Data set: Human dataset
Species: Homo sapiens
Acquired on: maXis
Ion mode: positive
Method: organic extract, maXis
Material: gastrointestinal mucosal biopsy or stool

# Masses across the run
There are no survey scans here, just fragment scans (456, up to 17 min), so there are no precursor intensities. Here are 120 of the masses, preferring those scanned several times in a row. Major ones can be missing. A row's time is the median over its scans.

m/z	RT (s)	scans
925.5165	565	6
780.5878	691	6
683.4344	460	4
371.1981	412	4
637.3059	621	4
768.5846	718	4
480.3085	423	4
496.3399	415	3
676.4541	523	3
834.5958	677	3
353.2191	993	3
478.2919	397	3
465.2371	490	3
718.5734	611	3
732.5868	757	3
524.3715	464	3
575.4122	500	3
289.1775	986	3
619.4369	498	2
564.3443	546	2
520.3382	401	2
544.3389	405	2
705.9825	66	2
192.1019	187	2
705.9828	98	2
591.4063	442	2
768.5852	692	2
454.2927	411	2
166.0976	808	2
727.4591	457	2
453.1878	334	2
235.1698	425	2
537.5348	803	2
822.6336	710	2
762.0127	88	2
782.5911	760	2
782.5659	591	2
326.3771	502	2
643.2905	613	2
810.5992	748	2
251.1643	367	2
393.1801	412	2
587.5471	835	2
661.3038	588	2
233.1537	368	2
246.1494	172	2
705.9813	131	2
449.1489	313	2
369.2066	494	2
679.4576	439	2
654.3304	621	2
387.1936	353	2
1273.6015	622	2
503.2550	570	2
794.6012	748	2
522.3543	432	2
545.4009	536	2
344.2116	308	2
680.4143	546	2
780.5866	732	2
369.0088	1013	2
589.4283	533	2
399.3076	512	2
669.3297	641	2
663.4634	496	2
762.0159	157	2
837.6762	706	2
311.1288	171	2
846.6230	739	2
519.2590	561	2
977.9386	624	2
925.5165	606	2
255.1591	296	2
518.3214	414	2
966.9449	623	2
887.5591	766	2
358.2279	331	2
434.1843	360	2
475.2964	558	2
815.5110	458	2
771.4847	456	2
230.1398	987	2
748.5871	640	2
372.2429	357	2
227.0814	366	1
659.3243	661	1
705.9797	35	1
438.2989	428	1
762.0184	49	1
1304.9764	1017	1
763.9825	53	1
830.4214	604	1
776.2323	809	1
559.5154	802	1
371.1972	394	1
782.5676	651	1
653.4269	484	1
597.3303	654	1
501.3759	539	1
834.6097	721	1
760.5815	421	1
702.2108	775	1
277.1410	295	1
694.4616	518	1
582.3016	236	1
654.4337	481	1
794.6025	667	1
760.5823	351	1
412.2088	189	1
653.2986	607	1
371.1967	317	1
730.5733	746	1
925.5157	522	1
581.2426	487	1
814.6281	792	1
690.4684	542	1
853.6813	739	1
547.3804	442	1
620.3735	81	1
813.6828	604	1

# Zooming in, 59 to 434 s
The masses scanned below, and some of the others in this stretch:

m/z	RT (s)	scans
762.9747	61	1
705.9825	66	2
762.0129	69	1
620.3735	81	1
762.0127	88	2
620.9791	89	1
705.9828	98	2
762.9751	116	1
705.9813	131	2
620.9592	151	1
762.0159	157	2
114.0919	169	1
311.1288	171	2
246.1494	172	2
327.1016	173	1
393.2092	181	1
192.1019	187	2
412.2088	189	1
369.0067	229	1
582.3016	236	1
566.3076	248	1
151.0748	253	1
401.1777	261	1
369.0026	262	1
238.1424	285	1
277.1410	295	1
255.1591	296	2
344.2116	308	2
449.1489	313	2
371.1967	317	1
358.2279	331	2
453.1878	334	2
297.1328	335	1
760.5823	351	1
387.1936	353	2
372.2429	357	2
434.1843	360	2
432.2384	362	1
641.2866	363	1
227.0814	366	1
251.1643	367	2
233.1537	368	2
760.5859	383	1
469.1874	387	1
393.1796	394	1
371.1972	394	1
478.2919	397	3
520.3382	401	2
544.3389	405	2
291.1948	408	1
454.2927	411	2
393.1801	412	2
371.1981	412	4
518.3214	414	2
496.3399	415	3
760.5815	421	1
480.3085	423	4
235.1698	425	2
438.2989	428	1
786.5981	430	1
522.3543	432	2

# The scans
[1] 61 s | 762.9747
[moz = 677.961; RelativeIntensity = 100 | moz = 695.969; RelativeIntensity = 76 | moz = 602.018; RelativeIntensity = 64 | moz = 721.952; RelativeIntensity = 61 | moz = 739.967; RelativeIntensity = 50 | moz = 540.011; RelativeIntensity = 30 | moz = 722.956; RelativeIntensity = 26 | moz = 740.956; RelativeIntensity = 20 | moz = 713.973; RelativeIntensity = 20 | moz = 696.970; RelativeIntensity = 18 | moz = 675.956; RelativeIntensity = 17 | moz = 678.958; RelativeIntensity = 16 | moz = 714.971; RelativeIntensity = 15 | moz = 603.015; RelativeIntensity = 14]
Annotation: Mass differences fit CH4S to 714.971.

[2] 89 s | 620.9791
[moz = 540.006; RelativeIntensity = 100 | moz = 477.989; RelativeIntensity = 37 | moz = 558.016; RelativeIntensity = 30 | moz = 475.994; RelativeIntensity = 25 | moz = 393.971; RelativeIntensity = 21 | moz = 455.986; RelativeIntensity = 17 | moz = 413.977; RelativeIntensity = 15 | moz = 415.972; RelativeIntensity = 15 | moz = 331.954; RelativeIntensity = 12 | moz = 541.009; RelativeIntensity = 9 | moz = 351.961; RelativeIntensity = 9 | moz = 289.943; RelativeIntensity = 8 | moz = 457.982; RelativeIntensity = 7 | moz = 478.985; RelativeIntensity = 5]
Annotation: Reads as inorganic or metal-containing ion. Confidence 0.80.

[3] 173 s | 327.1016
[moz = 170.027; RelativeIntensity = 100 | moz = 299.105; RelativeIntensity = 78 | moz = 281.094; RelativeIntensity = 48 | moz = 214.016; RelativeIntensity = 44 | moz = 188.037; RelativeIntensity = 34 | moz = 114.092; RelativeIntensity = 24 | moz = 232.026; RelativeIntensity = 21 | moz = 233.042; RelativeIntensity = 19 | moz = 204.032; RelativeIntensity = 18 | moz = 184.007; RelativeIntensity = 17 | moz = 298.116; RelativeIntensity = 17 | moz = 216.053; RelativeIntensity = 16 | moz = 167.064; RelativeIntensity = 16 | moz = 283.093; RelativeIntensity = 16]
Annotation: Mass differences fit CO to 299.105. Small ions: 114.092 C6H12NO+. Ranked ion formulas (unconfirmed): C14H19N2O5S+, score 0.16.

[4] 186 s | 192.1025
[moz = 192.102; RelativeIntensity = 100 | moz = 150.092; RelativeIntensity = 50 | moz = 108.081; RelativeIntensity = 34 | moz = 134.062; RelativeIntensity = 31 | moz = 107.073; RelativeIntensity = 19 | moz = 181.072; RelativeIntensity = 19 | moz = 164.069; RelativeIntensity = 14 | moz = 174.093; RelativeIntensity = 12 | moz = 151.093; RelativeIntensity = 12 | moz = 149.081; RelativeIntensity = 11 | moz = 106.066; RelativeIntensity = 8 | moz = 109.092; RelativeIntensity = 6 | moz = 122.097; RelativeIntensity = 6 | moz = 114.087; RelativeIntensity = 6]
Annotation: Ion formula C11H14NO2+; adduct and structure open.

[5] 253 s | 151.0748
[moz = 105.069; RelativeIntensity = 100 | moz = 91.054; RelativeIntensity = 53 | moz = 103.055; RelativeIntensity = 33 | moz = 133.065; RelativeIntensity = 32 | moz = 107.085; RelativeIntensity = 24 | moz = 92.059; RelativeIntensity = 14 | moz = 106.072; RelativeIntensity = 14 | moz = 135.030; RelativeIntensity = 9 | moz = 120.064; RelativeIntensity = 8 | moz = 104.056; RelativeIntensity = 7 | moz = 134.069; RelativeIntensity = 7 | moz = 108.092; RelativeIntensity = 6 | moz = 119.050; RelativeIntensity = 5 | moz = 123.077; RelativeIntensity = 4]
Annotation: Ion C9H11O2+, likely [M+H]+ of C9H10O2; structure open. Confidence 0.99.
Peaks: 91.054 C7H7+ (C2H4O2 lost) | 103.055 C8H7+ (CH4O2 lost) | 105.069 C8H9+ (CH2O2 lost) | 107.085 C8H11+ (CO2 lost) | 133.065 C9H9O+ (H2O lost)
Possible structures for C9H10O2 [M+H]+ (probability): 3,5-dimethylbenzoic acid, Cc1cc(C)cc(C(=O)O)c1, p=12% | 3,4-Dimethylbenzoic acid, Cc1ccc(C(=O)O)cc1C, p=5% | 2,4-dimethylbenzoic acid, Cc1ccc(C(=O)O)c(C)c1, p=4% | other, p=79%

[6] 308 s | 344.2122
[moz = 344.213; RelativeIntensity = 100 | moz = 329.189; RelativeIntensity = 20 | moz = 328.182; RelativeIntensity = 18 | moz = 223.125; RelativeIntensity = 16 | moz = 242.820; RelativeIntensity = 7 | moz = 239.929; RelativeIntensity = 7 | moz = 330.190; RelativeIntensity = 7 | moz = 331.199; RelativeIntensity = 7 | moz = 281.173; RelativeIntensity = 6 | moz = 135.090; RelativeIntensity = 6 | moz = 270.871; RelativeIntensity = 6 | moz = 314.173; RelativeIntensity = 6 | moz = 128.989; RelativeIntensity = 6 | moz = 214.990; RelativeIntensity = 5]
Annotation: [M+H]+ of C23H25N3; best candidate, uncertain: Methyl violet 2B free base, CN(C)c1ccc(C(=C2C=CC(=N)C=C2)c2ccc(N(C)C)cc2)cc1.

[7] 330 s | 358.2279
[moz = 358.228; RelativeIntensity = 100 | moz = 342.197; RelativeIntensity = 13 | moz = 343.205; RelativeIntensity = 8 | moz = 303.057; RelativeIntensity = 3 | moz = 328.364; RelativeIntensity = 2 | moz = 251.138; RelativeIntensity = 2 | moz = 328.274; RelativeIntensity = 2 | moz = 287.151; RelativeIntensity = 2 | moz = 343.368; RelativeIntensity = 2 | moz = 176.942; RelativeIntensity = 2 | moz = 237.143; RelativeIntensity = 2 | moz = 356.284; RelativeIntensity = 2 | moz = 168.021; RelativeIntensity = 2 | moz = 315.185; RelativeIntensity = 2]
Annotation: Ion formula probably C24H28N3+.

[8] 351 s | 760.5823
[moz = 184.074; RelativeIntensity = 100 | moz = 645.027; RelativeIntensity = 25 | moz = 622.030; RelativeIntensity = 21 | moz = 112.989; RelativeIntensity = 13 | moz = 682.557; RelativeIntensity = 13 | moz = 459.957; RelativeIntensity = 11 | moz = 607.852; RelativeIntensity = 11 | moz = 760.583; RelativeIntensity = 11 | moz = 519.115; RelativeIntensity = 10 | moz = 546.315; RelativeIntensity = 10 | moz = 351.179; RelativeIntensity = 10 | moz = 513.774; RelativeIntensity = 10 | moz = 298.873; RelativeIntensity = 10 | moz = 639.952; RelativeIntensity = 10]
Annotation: phosphatidylcholine; PC 34:1; C42H82NO8P; [M+H]+. Only the total of carbons and double bonds is known.

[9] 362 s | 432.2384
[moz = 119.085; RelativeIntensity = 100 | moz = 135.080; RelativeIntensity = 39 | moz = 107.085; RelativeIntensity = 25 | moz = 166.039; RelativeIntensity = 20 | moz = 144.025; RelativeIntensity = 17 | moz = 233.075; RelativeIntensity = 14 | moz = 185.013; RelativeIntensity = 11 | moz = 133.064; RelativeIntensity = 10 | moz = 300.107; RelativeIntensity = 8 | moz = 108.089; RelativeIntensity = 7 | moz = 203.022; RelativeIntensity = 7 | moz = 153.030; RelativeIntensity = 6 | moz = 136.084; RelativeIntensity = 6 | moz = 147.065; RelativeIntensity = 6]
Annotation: Ion formula probably C24H34NO6+. Confidence 0.86.
Peaks: 107.085 C8H11+ | 119.085 C9H11+ | 133.064 C9H9O+ | 135.080 C9H11O+ | 147.065 C6H11O4+

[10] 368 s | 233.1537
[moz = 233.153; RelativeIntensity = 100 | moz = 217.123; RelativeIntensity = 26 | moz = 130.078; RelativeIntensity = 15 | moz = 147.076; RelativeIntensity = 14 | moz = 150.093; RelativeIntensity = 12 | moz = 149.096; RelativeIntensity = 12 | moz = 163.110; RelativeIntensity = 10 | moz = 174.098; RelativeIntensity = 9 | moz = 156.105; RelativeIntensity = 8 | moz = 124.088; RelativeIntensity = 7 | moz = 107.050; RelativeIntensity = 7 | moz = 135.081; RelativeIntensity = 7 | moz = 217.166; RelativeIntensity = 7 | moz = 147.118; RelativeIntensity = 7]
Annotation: Ion formula C15H21O2+; adduct and structure open.

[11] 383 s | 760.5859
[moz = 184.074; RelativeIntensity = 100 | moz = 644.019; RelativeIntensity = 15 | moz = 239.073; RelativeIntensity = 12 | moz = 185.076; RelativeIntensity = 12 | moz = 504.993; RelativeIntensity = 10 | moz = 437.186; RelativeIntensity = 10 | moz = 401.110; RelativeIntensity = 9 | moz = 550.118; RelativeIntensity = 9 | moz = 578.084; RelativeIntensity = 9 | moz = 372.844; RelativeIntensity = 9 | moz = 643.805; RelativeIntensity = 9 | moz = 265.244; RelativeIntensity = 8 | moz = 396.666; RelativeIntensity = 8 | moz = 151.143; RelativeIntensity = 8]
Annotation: Lipid: PC 34:1 (C42H82NO8P, [M+H]+).

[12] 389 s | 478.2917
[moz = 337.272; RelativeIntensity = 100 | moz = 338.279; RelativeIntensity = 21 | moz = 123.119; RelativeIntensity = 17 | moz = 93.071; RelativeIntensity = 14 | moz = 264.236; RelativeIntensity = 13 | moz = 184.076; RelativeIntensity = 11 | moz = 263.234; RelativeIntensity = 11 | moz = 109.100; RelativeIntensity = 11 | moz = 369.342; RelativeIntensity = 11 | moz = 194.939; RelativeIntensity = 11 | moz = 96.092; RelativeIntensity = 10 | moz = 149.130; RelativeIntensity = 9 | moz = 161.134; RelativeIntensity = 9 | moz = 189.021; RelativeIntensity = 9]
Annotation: Ion formula C23H45NO7P+; adduct and structure open. Confidence 0.95. Class: Glycerophospholipids.
Peaks: 93.071 C7H9+ | 109.100 C8H13+ | 263.234 C18H31O+ | 337.272 C21H37O3+ | 338.279 C17H41NO3P+

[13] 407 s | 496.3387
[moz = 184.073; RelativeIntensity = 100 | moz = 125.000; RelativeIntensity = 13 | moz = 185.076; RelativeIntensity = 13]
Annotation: Ion formula C24H51NO7P+; adduct and structure open. Confidence 0.99. Class: Glycerophospholipids.
Peaks: 125.000 C2H6O4P+

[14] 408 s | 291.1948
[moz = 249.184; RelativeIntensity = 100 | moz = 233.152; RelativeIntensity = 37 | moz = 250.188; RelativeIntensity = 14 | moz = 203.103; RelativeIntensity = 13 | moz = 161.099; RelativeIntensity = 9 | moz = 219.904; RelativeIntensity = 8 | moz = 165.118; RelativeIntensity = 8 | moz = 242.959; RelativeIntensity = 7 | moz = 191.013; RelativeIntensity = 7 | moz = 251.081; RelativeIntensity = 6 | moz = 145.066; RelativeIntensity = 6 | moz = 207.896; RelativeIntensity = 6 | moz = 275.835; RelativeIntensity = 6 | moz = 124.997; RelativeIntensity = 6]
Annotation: Ion formula C18H27O3+; adduct and structure open. Confidence 0.99.
Peaks: 145.066 C10H9O+ | 233.152 C15H21O2+ (C3H6O lost) | 249.184 C16H25O2+ (C2H2O lost)

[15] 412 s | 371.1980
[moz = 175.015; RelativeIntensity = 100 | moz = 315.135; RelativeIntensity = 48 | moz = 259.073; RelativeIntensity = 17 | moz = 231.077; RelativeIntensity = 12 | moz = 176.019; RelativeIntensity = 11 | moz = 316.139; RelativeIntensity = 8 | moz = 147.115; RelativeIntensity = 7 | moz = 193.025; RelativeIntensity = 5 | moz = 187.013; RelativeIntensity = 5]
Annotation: Ion C19H32O5P+, likely [M+H]+ of C19H31O5P; structure open. Confidence 0.75.
Peaks: 147.115 C11H15+ | 175.015 C6H8O4P+ | 187.013 C7H8O4P+ | 193.025 C6H10O5P+ | 231.077 C10H16O4P+ | 259.073 C11H16O5P+ | 315.135 C15H24O5P+ (C4H8 lost)
Possible structures for C19H31O5P [M+H]+ (probability): CC1(CO)COP(=O)(Oc2ccc(C(C)(C)C)cc2C(C)(C)C)OC1 (in silico), p=15% | other, p=85%

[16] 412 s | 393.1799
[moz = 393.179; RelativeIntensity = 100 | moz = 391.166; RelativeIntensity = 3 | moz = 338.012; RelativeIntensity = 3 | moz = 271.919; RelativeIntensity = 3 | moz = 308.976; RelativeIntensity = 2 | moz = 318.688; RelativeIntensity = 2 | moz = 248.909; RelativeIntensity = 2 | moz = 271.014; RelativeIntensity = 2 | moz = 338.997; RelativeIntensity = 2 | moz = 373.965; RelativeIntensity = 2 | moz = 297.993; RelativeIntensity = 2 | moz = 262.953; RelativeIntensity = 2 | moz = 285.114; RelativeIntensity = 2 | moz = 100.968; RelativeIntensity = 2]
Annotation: Appears at about the same time as scan 15, and together they fit one molecule, C19H31O5P, as [M+H]+ there and [M+Na]+ here. The ion is then C19H31NaO5P+.

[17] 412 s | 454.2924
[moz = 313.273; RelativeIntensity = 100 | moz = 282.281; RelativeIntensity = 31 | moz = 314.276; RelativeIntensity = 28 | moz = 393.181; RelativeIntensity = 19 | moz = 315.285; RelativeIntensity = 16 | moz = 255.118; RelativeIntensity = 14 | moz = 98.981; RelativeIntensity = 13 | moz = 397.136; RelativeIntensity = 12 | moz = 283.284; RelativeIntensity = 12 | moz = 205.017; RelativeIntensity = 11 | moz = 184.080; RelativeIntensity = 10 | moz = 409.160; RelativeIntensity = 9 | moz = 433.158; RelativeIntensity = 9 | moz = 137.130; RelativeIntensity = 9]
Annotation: lysophosphatidylethanolamine; LPE 16:0; C21H44NO7P; [M+H]+.
Peaks: 313.273 C19H37O3+

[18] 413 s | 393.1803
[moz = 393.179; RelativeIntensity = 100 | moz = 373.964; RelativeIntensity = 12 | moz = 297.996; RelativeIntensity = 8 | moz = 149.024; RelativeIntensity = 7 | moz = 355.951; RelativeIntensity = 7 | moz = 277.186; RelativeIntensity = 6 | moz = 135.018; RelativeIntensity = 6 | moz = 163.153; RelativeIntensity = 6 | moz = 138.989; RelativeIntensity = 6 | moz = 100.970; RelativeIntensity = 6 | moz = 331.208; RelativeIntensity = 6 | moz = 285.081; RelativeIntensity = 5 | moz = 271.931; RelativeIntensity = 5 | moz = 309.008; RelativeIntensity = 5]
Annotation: Comes out with scan 15, and together they fit one molecule, C19H31O5P, as [M+H]+ there and [M+Na]+ here. That would make the ion C19H31NaO5P+.

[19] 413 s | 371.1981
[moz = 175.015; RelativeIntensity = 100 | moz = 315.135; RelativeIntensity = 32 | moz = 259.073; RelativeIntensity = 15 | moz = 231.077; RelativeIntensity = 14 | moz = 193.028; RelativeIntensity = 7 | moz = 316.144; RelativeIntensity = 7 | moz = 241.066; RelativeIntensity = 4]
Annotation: Ion C19H32O5P+, likely [M+H]+ of C19H31O5P; structure open. Confidence 0.74.
Peaks: 175.015 C6H8O4P+ | 231.077 C10H16O4P+ | 259.073 C11H16O5P+ | 315.135 C15H24O5P+ (C4H8 lost)
Possible structures for C19H31O5P [M+H]+ (probability): CC1(CO)COP(=O)(Oc2ccc(C(C)(C)C)cc2C(C)(C)C)OC1 (in silico), p=15% | other, p=85%

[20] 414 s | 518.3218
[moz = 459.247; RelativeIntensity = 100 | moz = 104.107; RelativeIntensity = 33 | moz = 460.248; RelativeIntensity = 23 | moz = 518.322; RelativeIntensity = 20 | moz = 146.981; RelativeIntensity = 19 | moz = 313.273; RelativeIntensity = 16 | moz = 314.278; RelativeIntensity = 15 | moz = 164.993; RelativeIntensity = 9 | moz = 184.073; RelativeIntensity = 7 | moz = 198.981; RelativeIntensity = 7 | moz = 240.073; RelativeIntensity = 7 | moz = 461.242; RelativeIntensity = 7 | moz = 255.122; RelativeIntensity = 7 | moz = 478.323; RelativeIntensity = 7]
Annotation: Probably LPC 16:0, C24H50NO7P, as [M+Na]+. Confidence 0.88.
Peaks: 104.107 C5H14NO+ | 146.981 C2H5NaO4P+ | 313.273 C19H37O3+ | 459.247 C21H41NaO7P+ (C3H9N lost) | 518.322 C24H50NNaO7P+ (precursor)

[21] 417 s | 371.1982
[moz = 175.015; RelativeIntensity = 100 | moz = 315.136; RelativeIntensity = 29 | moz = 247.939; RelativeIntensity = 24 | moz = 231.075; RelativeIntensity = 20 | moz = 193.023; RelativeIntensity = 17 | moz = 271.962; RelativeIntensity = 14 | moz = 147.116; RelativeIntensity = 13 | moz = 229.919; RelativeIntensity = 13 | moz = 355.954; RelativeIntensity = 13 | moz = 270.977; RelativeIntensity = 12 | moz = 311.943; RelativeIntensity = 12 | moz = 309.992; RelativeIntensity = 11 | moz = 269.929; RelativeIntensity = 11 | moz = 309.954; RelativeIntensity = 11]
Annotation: Ion formula probably C19H32O5P+. This scan alone may not settle the call. Much of the strong signal is not assigned to this ion.

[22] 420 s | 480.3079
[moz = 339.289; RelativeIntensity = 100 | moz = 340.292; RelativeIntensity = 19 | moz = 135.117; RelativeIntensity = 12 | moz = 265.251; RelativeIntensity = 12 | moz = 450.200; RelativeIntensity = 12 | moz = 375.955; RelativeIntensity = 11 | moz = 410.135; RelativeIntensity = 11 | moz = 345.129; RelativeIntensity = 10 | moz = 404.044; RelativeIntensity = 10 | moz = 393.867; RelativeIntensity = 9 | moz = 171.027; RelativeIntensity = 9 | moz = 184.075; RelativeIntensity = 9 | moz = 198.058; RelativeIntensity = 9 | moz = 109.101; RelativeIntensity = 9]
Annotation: Ion formula C23H47NO7P+; adduct and structure open. Confidence 0.96.
Peaks: 109.101 C8H13+ | 135.117 C10H15+ | 265.251 C18H33O+ | 339.289 C21H39O3+

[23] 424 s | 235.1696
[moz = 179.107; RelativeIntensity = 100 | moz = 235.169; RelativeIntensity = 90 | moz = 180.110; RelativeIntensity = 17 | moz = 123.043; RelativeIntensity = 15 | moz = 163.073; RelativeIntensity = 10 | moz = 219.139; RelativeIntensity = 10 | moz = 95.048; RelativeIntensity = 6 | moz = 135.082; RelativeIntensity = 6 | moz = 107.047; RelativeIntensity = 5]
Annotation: [M+H]+ of C15H22O2, probably 3,5-Ditert-butyl-4-hydroxybenzaldehyde, CC(C)(C)c1cc(C=O)cc(C(C)(C)C)c1O. Confidence 0.86.
Peaks: 95.048 C6H7O+ | 123.043 C7H7O2+ | 179.107 C11H15O2+ from *c1cc(C=O)cc(C(C)(C)C)c1O | 235.169 C15H23O2+ (precursor)
Possible structures for C15H22O2 [M+H]+ (probability): 3,5-Ditert-butyl-4-hydroxybenzaldehyde, CC(C)(C)c1cc(C=O)cc(C(C)(C)C)c1O, p=86% | 3,5-Di-tert-butylsalicylaldehyde, CC(C)(C)c1cc(C=O)c(O)c(C(C)(C)C)c1, p=5% | other, p=9%

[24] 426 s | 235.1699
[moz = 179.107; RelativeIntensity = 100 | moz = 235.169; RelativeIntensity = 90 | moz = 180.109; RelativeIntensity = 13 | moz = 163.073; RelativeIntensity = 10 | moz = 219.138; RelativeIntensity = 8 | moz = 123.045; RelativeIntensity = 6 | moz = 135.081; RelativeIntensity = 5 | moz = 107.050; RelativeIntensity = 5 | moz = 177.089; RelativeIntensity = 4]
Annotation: [M+H]+ of C15H22O2, probably 3,5-Ditert-butyl-4-hydroxybenzaldehyde, CC(C)(C)c1cc(C=O)cc(C(C)(C)C)c1O. Confidence 0.86.
Peaks: 107.050 C7H7O+ | 123.045 C7H7O2+ | 135.081 C9H11O+ | 177.089 C11H13O2+ from *c1cc(C=O)cc(C(C)(C)C)c1O | 179.107 C11H15O2+ from *c1cc(C=O)cc(C(C)(C)C)c1O | 219.138 C14H19O2+ (CH4 lost) | 235.169 C15H23O2+ (precursor)
Possible structures for C15H22O2 [M+H]+ (probability): 3,5-Ditert-butyl-4-hydroxybenzaldehyde, CC(C)(C)c1cc(C=O)cc(C(C)(C)C)c1O, p=86% | 3,5-Di-tert-butylsalicylaldehyde, CC(C)(C)c1cc(C=O)c(O)c(C(C)(C)C)c1, p=5% | other, p=9%

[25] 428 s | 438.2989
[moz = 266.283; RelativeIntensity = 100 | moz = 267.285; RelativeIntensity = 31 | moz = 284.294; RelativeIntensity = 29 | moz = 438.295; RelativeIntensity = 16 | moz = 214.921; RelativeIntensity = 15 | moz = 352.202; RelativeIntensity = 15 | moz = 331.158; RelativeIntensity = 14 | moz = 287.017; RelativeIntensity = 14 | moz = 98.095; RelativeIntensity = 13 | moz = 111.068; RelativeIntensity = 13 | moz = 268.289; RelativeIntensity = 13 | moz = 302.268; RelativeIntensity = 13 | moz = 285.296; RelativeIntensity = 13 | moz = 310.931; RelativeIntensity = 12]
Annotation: Ion formula C21H45NO6P+; adduct and structure open. This scan alone may not settle the call.

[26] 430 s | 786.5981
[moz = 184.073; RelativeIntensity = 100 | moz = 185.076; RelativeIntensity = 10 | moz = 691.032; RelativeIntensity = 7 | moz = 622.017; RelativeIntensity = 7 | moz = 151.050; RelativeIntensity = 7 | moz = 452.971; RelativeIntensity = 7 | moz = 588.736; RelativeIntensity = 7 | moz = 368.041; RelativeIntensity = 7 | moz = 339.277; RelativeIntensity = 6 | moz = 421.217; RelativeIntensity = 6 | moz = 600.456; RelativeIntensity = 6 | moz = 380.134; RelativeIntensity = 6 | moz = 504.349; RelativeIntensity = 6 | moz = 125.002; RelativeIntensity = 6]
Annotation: phosphatidylcholine; PC 36:2; C44H84NO8P; [M+H]+. Only the total of carbons and double bonds is known.
Peaks: 600.456 C30H67NO8P+

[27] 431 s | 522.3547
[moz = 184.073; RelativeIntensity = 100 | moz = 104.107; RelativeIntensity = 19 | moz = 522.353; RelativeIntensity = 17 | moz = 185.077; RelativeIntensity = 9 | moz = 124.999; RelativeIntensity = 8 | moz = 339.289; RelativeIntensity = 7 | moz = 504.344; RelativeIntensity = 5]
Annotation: lysophosphatidylcholine; LPC 18:1; C26H52NO7P; [M+H]+.
Peaks: 104.107 C5H14NO+ | 124.999 C2H6O4P+ | 339.289 C21H39O3+ | 504.344 C26H51NO6P+ (H2O lost) | 522.353 C26H53NO7P+ (precursor)

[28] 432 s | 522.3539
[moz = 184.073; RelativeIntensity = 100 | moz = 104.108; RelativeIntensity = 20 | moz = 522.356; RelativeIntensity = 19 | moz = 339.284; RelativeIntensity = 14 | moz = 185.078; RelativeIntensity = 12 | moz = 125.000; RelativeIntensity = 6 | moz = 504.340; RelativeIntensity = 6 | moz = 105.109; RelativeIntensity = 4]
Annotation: Lipid: LPC 18:1 (C26H52NO7P, [M+H]+).
Peaks: 104.108 C5H14NO+ | 125.000 C2H6O4P+ | 504.340 C26H51NO6P+ (H2O lost) | 522.356 C26H53NO7P+ (precursor)

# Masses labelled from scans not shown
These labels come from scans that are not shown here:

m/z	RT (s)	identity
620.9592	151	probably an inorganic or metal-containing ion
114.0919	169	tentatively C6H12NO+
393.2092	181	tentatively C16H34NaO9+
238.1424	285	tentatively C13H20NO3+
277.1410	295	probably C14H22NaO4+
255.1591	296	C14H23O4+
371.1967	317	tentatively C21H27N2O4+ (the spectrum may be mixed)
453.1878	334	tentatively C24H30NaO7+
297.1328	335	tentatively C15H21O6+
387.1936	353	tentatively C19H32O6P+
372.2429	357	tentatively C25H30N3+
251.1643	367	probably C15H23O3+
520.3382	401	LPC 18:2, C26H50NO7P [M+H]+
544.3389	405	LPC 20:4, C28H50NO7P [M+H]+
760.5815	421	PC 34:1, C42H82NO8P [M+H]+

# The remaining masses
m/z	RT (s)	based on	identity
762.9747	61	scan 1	unknown
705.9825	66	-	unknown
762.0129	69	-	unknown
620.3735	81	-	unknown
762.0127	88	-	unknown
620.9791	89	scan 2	probably an inorganic or metal-containing ion
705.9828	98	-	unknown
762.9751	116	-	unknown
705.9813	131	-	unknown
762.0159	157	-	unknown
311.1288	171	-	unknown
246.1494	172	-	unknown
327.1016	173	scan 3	unknown
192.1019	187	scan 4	probably C11H14NO2+
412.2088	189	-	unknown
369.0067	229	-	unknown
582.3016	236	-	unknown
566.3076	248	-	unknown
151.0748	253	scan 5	probably C9H10O2 [M+H]+
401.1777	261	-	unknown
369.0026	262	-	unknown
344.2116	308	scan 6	tentatively Methyl violet 2B free base, C23H25N3 [M+H]+, usually a lab contaminant
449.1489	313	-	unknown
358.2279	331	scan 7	tentatively C24H28N3+
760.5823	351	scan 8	PC 34:1, C42H82NO8P [M+H]+
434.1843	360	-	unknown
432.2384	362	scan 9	tentatively C24H34NO6+
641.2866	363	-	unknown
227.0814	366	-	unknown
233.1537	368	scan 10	probably C15H21O2+
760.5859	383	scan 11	PC 34:1, C42H82NO8P [M+H]+
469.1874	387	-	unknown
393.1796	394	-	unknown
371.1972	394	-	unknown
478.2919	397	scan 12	C23H45NO7P+
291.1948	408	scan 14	C18H27O3+
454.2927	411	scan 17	LPE 16:0, C21H44NO7P [M+H]+
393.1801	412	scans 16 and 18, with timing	probably [M+Na]+ of the molecule that gives 371.1981 (C19H31O5P)
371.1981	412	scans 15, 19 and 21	probably C19H31O5P [M+H]+
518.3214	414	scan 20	likely LPC 16:0, C24H50NO7P [M+Na]+
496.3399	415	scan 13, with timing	probably [M+H]+ of the molecule that gives 518.3214 (likely LPC 16:0)
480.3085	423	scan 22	C23H47NO7P+
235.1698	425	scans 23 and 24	likely 3,5-Ditert-butyl-4-hydroxybenzaldehyde, C15H22O2 [M+H]+, usually a lab contaminant
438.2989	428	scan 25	probably C21H45NO6P+
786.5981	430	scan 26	PC 36:2, C44H84NO8P [M+H]+
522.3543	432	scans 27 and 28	LPC 18:1, C26H52NO7P [M+H]+

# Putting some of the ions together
- At 412 s, 2 masses probably come from one molecule, C19H31O5P: 371.1981 [M+H]+ and 393.1801 [M+Na]+.
- At 414 s, 2 masses probably come from one molecule, likely LPC 16:0 (C24H50NO7P): 518.3214 [M+Na]+ and 496.3399 [M+H]+.